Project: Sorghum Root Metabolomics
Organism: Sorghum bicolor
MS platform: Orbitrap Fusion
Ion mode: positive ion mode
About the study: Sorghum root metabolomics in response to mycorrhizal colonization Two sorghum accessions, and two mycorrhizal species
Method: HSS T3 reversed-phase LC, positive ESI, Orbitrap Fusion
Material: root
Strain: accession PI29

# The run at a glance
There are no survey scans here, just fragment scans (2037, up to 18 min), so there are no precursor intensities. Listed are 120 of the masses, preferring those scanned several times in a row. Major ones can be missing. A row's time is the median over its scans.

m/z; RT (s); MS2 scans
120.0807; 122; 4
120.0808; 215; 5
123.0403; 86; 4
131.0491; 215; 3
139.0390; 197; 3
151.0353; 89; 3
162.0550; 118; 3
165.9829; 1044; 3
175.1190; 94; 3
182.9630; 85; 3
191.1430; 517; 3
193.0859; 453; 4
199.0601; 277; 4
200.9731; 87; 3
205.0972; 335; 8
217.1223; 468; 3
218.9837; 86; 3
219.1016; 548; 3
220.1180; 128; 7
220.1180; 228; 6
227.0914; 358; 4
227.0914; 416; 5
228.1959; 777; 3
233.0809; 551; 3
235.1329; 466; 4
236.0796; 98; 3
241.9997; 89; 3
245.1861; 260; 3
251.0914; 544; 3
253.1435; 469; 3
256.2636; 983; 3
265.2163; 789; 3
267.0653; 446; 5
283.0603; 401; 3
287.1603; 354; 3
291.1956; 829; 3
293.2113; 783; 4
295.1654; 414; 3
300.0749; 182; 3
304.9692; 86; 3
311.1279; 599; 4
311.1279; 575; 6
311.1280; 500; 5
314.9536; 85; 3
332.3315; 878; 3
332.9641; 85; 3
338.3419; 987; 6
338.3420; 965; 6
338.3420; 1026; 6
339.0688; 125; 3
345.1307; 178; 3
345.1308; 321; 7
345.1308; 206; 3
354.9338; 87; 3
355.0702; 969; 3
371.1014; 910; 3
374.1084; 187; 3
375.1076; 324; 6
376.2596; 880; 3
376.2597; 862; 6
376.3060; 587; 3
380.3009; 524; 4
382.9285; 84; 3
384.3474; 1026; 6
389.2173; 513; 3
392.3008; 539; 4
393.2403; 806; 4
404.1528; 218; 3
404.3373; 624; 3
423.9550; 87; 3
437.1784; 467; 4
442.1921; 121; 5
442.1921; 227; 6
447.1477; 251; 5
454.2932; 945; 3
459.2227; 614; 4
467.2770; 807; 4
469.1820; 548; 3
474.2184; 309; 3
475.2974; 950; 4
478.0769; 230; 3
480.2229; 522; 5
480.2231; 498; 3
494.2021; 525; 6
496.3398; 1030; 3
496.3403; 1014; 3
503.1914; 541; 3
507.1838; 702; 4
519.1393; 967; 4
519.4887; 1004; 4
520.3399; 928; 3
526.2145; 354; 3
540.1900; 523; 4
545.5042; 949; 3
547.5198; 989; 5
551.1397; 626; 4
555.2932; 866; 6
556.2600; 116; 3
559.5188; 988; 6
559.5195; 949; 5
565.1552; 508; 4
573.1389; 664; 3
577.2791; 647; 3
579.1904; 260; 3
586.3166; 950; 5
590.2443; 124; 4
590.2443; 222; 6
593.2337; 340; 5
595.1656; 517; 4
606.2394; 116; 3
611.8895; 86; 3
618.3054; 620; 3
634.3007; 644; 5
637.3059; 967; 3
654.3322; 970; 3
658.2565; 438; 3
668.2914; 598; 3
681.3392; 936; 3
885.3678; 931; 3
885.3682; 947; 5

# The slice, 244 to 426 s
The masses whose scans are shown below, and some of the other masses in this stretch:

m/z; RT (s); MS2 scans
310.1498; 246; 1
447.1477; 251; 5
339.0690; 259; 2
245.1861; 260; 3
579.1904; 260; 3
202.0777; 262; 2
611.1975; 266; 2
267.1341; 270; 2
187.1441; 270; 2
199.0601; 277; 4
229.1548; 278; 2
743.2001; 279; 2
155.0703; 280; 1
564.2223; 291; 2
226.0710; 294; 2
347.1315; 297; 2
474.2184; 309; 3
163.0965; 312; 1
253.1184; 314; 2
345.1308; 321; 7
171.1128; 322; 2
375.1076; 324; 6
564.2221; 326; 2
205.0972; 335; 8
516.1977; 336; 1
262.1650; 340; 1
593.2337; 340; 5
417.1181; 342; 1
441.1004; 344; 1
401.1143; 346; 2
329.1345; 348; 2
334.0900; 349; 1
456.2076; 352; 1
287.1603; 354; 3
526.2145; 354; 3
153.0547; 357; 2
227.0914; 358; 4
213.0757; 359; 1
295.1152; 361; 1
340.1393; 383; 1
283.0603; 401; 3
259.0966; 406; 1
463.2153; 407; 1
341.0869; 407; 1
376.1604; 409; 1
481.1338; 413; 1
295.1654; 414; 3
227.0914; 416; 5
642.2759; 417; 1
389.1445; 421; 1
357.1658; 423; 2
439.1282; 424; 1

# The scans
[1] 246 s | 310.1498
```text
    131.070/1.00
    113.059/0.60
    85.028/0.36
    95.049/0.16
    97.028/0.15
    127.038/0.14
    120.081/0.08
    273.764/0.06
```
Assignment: C12H24NO8+; most likely C12H20O8 as [M+NH4]+. No structure assigned.
Fragment ions: 131.070 C6H11O3+ | 127.038 C6H7O3+ | 113.059 C6H9O2+ | 97.028 C5H5O2+ | 95.049 C6H7O+ | 85.028 C4H5O2+

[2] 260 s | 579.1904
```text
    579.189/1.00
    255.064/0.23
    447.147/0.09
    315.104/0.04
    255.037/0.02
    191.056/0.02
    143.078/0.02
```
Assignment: Formula only (level 4): C23H29F3N4O10, [M+H]+.
Fragment ions: 579.189 precursor | 447.147 C18H22F3N4O6+ | 255.064 C15H11O4+ | 143.078 C4H10F3N2+

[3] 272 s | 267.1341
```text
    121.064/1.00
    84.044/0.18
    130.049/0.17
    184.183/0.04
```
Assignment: C13H19N2O4+; most likely C13H18N2O4 as [M+H]+. No structure assigned.
Possible structures for C13H18N2O4 [M+H]+ (probability): gamma-glutamyltyramine, NC(CCC(=O)NCCc1ccc(O)cc1)C(=O)O 56% | something else 44%
Fragment ions: 130.049 C5H8NO3+ | 121.064 C8H9O+ | 84.044 C4H6NO+

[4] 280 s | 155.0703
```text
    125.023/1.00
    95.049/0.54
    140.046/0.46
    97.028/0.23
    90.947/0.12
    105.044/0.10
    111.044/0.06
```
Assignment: Ion formula C8H11O3+; adduct and structure open. May be an in-source fragment.
Fragment ions: 140.046 C7H8O3+• | 125.023 C6H5O3+ (C2H6 lost) | 111.044 C6H7O2+ (C2H4O lost) | 97.028 C5H5O2+ (C3H6O lost) | 95.049 C6H7O+ (C2H4O2 lost)

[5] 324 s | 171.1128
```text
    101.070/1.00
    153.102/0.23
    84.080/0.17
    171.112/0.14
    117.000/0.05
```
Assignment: C8H15N2O2+; most likely C8H14N2O2 as [M+H]+. No structure assigned.
Fragment ions: 171.112 precursor | 153.102 C8H13N2O+ (H2O lost) | 101.070 C4H9N2O+ (C4H6O lost) | 84.080 C5H10N+ (C3H5NO2 lost)

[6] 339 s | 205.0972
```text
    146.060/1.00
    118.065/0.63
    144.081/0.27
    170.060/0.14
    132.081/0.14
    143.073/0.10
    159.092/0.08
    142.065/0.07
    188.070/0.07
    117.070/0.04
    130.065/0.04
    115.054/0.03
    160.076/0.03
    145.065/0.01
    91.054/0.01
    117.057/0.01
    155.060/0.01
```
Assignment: Level 2: Tryptophan | C11H12N2O2 | [M+H]+ | NC(Cc1c[nH]c2ccccc12)C(=O)O.
Fragment ions: 188.070 C11H10NO2+ (NH3 lost) | 170.060 C11H8NO+ (H2O + NH3 lost) | 160.076 C10H10NO+ (CH3NO lost) | 159.092 C10H11N2+ tryptophan immonium | 146.060 C9H8NO+ (C2H5NO lost) | 144.081 C10H10N+ (CH3NO2 lost) | 143.073 C10H9N+• | 142.065 C10H8N+ (CH5NO2 lost) | 132.081 C9H10N+ (*Cc1c[nH]c2ccccc12) | 130.065 C9H8N+ indolylmethyl (quinolinium) | 118.065 C8H8N+ (*c1c[nH]c2ccccc12) | 117.070 C9H9+ (C2H4N2O2 lost) | 115.054 C9H7+ (C2H6N2O2 lost) | 91.054 C7H7+

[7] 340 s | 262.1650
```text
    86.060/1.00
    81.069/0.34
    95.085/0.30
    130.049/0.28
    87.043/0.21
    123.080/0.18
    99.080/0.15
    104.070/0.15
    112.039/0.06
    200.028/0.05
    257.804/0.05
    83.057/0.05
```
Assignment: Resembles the [M+H]+ spectrum of 3-hydroxynonanoyl GABA (CCCCCCC(O)CC(=O)NCCCC(=O)O, m/z 260.1856); the precursor differs by +O -CH2. 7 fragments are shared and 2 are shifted. Ion C12H24NO5+, neutral C12H23NO5. Treat the relationship as a lead only.
Fragment ions: 130.049 C5H8NO3+ | 123.080 C8H11O+ | 112.039 C5H6NO2+ | 104.070 C4H10NO2+ | 99.080 C6H11O+ | 95.085 C7H11+ | 87.043 C4H7O2+ | 86.060 C4H8NO+ | 81.069 C6H9+

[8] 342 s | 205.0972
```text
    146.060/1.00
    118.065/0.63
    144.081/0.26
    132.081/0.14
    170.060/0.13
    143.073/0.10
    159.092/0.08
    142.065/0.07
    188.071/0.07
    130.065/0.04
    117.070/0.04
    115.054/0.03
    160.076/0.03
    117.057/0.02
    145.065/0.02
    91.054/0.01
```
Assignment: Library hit: Tryptophan; C11H12N2O2; [M+H]+; NC(Cc1c[nH]c2ccccc12)C(=O)O. A positional isomer or stereoisomer could give the same spectrum.
Fragment ions: 188.071 C11H10NO2+ (NH3 lost) | 170.060 C11H8NO+ (H2O + NH3 lost) | 160.076 C10H10NO+ (CH3NO lost) | 159.092 C10H11N2+ tryptophan immonium | 146.060 C9H8NO+ (C2H5NO lost) | 144.081 C10H10N+ (CH3NO2 lost) | 142.065 C10H8N+ (CH5NO2 lost) | 132.081 C9H10N+ (*Cc1c[nH]c2ccccc12) | 130.065 C9H8N+ indolylmethyl (quinolinium) | 118.065 C8H8N+ (*c1c[nH]c2ccccc12) | 117.070 C9H9+ (C2H4N2O2 lost) | 115.054 C9H7+ (C2H6N2O2 lost) | 91.054 C7H7+

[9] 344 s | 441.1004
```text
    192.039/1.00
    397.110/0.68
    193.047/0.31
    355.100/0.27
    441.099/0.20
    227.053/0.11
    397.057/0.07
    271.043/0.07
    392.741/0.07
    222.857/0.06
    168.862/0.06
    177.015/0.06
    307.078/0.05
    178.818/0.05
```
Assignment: C17H22NaO12+; most likely C17H22O12 as [M+Na]+. No structure assigned. Class: Organooxygen compounds.
Possible structures for C17H22O12 [M+Na]+ (probability): COc1cc(O)cc(OC)c1OC1OC(COC(=O)CC(=O)O)C(O)C(O)C1O (in silico) 13% | COc1cc(OC2OC(COC(=O)CC(=O)O)C(O)C(O)C2O)cc(OC)c1O (in silico) 11% | something else 76%
Fragment ions: 441.099 precursor | 355.100 C16H19O9+ (CH3NaO3 lost) | 307.078 C13H16NaO7+ | 271.043 C11H11O8+ | 227.053 C8H12NaO6+ | 193.047 C8H10NaO4+ | 192.039 C8H9NaO4+• | 177.015 C7H6NaO4+

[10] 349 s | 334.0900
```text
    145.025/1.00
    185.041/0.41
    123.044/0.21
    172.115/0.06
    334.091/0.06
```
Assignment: [M+Na]+ of C14H17NO7; a weak lead is Dhurrin, N#CC(OC1OC(CO)C(O)C(O)C1O)c1ccc(O)cc1 or something close to it.
Fragment ions: 334.091 precursor | 185.041 C6H10NaO5+ | 145.025 C7H6NaO2+ | 123.044 C7H7O2+

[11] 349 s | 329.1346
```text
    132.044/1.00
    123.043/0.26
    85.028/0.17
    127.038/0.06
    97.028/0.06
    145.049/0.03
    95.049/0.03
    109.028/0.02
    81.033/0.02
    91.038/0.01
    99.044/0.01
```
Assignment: Comes out with scan 10, and the two masses fit one molecule, C14H17NO7, as [M+Na]+ there and [M+NH4]+ here. [M+NH4]+ of C14H17NO7; a weak lead is Dhurrin, N#CC(OC1OC(CO)C(O)C(O)C1O)c1ccc(O)cc1 or something close to it.
Fragment ions: 132.044 C8H6NO+ | 127.038 C6H7O3+ | 123.043 C7H7O2+ | 97.028 C5H5O2+ | 85.028 C4H5O2+

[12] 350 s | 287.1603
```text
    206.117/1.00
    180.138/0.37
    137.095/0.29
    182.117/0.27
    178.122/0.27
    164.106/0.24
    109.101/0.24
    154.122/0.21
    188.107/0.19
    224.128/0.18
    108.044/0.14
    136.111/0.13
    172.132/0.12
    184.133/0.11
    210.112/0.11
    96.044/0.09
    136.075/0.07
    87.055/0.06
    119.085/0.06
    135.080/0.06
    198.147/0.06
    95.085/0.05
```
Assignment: C13H23N2O5+; most likely C13H22N2O5 as [M+H]+. No structure assigned.
Fragment ions: 224.128 C12H18NO3+ (CH5NO2 lost) | 210.112 C11H16NO3+ (C2H7NO2 lost) | 206.117 C12H16NO2+ | 188.107 C12H14NO+ | 184.133 C10H18NO2+ | 182.117 C10H16NO2+ | 180.138 C11H18NO+ | 178.122 C11H16NO+ | 172.132 C9H18NO2+ | 164.106 C10H14NO+ | 154.122 C9H16NO+ | 137.095 C9H13O+ | 136.111 C9H14N+ | 136.075 C8H10NO+ | 135.080 C9H11O+ | 119.085 C9H11+ | 109.101 C8H13+ | 108.044 C6H6NO+ | 96.044 C5H6NO+ | 95.085 C7H11+ | 87.055 C3H7N2O+

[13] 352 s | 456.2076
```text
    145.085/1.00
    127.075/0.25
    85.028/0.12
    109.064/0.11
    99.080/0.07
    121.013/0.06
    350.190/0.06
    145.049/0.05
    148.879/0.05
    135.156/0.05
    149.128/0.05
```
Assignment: C18H34NO12+; most likely C18H30O12 as [M+NH4]+. No structure assigned.
Fragment ions: 145.085 C7H13O3+ | 145.049 C6H9O4+ | 127.075 C7H11O2+ | 121.013 C3H5O5+ | 109.064 C7H9O+ | 99.080 C6H11O+ | 85.028 C4H5O2+

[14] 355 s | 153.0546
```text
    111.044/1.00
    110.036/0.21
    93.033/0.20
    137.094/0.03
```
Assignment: C8H9O3+; most likely C8H8O3 as [M+H]+. No structure assigned.
Possible structures for C8H8O3 [M+H]+ (probability): 4-acetoxyphenol, CC(=O)Oc1ccc(O)cc1 27% | Vanillin, COc1cc(C=O)ccc1O 6% | something else 67%
Fragment ions: 111.044 C6H7O2+ (C2H2O lost) | 110.036 C6H6O2+• | 93.033 C6H5O+ (C2H4O2 lost)

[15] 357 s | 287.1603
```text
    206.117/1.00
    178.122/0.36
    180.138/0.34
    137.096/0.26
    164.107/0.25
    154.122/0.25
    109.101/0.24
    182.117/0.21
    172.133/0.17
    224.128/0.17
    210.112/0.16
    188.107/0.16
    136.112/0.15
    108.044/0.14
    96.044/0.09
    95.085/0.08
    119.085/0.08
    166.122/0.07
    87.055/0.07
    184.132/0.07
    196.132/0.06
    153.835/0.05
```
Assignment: C13H23N2O5+; most likely C13H22N2O5 as [M+H]+. No structure assigned.
Fragment ions: 224.128 C12H18NO3+ (CH5NO2 lost) | 210.112 C11H16NO3+ (C2H7NO2 lost) | 206.117 C12H16NO2+ | 196.132 C11H18NO2+ (C2H5NO3 lost) | 188.107 C12H14NO+ | 184.132 C10H18NO2+ | 182.117 C10H16NO2+ | 180.138 C11H18NO+ | 178.122 C11H16NO+ | 172.133 C9H18NO2+ | 166.122 C10H16NO+ | 164.107 C10H14NO+ | 154.122 C9H16NO+ | 137.096 C9H13O+ | 136.112 C9H14N+ | 119.085 C9H11+ | 109.101 C8H13+ | 108.044 C6H6NO+ | 96.044 C5H6NO+ | 95.085 C7H11+ | 87.055 C3H7N2O+

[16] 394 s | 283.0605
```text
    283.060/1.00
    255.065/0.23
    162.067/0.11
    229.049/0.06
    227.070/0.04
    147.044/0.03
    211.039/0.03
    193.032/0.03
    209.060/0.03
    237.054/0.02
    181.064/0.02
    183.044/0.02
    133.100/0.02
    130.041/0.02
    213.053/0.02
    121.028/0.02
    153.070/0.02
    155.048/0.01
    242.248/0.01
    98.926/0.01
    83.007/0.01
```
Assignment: Ion formula C16H11O5+; adduct and structure open.
Fragment ions: 283.060 precursor | 255.065 C15H11O4+ (CO lost) | 237.054 C15H9O3+ (CH2O2 lost) | 229.049 C13H9O4+ (C3H2O lost) | 213.053 C13H9O3+ (C3H2O2 lost) | 211.039 C13H7O3+ (C3H4O2 lost) | 183.044 C12H7O2+ | 181.064 C13H9O+ | 155.048 C11H7O+ | 153.070 C12H9+ | 147.044 C9H7O2+ | 121.028 C7H5O2+

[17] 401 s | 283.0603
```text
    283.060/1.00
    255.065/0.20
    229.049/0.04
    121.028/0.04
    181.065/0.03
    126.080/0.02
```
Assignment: C16H11O5+; most likely C16H10O5 as [M+H]+. No structure assigned.
Possible structures for C16H10O5 [M+H]+ (probability): 5,7-dihydroxy-2-(4-hydroxyphenyl)naphthalene-1,4-dione, O=C1C(c2ccc(O)cc2)=CC(=O)c2c(O)cc(O)cc21 41% | 2-(2,4-dihydroxyphenyl)-5-hydroxynaphthalene-1,4-dione, O=C1C(c2ccc(O)cc2O)=CC(=O)c2c(O)cccc21 3% | something else 56%
Fragment ions: 283.060 precursor | 255.065 C15H11O4+ (CO lost) | 229.049 C13H9O4+ (C3H2O lost) | 181.065 C13H9O+ | 121.028 C7H5O2+

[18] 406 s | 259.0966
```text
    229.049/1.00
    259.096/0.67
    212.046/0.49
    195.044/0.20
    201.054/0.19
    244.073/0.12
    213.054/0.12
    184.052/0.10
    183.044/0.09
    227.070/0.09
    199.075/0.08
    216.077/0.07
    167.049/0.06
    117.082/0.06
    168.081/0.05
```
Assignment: C15H15O4+; most likely C15H14O4 as [M+H]+. No structure assigned.
Fragment ions: 259.096 precursor | 229.049 C13H9O4+ (C2H6 lost) | 227.070 C14H11O3+ (CH4O lost) | 213.054 C13H9O3+ (C2H6O lost) | 212.046 C13H8O3+• | 201.054 C12H9O3+ (C3H6O lost) | 199.075 C13H11O2+ (C2H4O2 lost) | 195.044 C13H7O2+ | 183.044 C12H7O2+ (C3H8O2 lost) | 167.049 C12H7O+ (C3H8O3 lost)

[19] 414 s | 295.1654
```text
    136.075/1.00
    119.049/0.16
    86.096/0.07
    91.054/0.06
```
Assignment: H-Tyr-Leu-OH, CC(C)CC(NC(=O)C(N)Cc1ccc(O)cc1)C(=O)O or a close isomer (C15H22N2O4, [M+H]+).
Possible structures for C15H22N2O4 [M+H]+ (probability): H-Tyr-Leu-OH, CC(C)CC(NC(=O)C(N)Cc1ccc(O)cc1)C(=O)O 40% | H-Tyr-Ile-OH, CCC(C)C(NC(=O)C(N)Cc1ccc(O)cc1)C(=O)O 9% | something else 51%
Fragment ions: 136.075 C8H10NO+ | 119.049 C8H7O+ | 91.054 C7H7+ | 86.096 C5H12N+

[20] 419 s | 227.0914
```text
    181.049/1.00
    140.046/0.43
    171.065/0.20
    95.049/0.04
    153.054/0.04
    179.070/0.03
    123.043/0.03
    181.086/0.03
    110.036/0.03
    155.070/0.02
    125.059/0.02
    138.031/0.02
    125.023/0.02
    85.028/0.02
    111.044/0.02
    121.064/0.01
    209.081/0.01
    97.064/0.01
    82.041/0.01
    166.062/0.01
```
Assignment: Ion formula C11H15O5+; adduct and structure open. Class: Organooxygen compounds.
Fragment ions: 181.049 C9H9O4+ (C2H6O lost) | 171.065 C8H11O4+ (C3H4O lost) | 140.046 C7H8O3+• | 95.049 C6H7O+

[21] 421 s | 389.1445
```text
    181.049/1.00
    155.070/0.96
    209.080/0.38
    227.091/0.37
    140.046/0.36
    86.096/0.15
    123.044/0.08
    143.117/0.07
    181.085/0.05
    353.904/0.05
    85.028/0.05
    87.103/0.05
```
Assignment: Ion C17H25O10+; neutral C17H24O10, RDBE 6; structure open.
Fragment ions: 227.091 C11H15O5+ | 209.080 C11H13O4+ | 181.085 C10H13O3+ | 181.049 C9H9O4+ | 155.070 C8H11O3+ | 140.046 C7H8O3+• | 123.044 C7H7O2+ | 85.028 C4H5O2+

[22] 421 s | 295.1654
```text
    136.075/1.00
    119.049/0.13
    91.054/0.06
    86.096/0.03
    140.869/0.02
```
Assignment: H-Tyr-Leu-OH, CC(C)CC(NC(=O)C(N)Cc1ccc(O)cc1)C(=O)O or a close isomer (C15H22N2O4, [M+H]+).
Possible structures for C15H22N2O4 [M+H]+ (probability): H-Tyr-Leu-OH, CC(C)CC(NC(=O)C(N)Cc1ccc(O)cc1)C(=O)O 40% | H-Tyr-Ile-OH, CCC(C)C(NC(=O)C(N)Cc1ccc(O)cc1)C(=O)O 9% | something else 51%
Fragment ions: 136.075 C8H10NO+ | 119.049 C8H7O+ | 91.054 C7H7+

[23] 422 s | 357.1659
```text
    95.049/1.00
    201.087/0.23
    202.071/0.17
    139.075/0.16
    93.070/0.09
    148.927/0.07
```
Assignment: By mass alone: 139.075 C8H11O2+, 95.049 C6H7O+, 93.070 C7H9+. Candidate ion formulas, none certain: C16H25N2O7+ 0.14. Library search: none.

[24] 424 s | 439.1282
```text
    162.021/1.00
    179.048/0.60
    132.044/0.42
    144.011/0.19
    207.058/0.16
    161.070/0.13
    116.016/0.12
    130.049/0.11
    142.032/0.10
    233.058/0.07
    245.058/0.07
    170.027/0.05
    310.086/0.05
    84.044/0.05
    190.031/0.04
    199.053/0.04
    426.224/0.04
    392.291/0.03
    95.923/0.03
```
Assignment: C18H23N4O7S+; most likely C18H22N4O7S as [M+H]+. No structure assigned.
Fragment ions: 233.058 C8H13N2O4S+ | 207.058 C10H11N2OS+ | 190.031 C10H8NOS+ | 162.021 C5H8NO3S+ | 161.070 C9H9N2O+ | 144.011 C5H6NO2S+ | 142.032 C6H8NOS+ | 132.044 C8H6NO+ | 130.049 C5H8NO3+ | 116.016 C4H6NOS+ | 84.044 C4H6NO+

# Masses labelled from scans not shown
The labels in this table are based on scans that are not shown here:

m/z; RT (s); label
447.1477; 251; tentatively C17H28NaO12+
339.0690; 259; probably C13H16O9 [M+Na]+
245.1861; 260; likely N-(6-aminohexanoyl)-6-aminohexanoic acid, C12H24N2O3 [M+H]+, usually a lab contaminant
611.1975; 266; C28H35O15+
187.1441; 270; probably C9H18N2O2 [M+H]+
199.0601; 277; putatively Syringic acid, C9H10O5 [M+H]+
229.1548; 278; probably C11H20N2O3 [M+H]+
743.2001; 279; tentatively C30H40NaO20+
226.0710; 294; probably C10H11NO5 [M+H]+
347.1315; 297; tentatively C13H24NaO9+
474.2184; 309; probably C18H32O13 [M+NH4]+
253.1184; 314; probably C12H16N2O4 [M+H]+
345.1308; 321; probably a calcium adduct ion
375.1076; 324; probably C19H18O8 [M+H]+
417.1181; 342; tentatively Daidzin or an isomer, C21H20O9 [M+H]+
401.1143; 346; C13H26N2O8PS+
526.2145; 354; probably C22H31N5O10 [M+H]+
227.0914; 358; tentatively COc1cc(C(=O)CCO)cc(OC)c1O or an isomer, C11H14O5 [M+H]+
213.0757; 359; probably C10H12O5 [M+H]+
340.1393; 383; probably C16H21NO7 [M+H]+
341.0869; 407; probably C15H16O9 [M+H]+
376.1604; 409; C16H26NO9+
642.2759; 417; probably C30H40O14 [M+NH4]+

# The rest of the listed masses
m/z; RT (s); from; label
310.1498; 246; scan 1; probably C12H20O8 [M+NH4]+
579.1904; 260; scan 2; probably C23H29F3N4O10 [M+H]+
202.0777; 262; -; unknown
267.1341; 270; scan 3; probably C13H18N2O4 [M+H]+
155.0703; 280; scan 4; C8H11O3+
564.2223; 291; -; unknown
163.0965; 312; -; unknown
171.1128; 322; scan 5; probably C8H14N2O2 [M+H]+
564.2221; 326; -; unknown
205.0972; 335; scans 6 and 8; putatively Tryptophan, C11H12N2O2 [M+H]+
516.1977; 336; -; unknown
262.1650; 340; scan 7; probably C12H23NO5 [M+H]+
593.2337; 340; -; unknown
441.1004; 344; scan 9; probably C17H22O12 [M+Na]+
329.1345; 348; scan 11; tentatively Dhurrin or an isomer, C14H17NO7 [M+NH4]+
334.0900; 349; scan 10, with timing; probably [M+Na]+ of the molecule that gives 329.1345 (tentatively Dhurrin or an isomer)
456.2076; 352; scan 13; probably C18H30O12 [M+NH4]+
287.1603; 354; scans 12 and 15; probably C13H22N2O5 [M+H]+
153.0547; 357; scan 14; probably C8H8O3 [M+H]+
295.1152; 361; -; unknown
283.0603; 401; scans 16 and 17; probably C16H10O5 [M+H]+
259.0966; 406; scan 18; probably C15H14O4 [M+H]+
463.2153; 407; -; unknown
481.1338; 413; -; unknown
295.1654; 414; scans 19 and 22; H-Tyr-Leu-OH or an isomer, C15H22N2O4 [M+H]+
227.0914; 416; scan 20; C11H15O5+
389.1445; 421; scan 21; C17H25O10+
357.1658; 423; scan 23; unknown
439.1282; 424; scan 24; probably C18H22N4O7S [M+H]+

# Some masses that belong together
- At 348 s, 2 masses probably come from one molecule, tentatively Dhurrin or an isomer (C14H17NO7): 329.1345 [M+NH4]+ and 334.0900 [M+Na]+.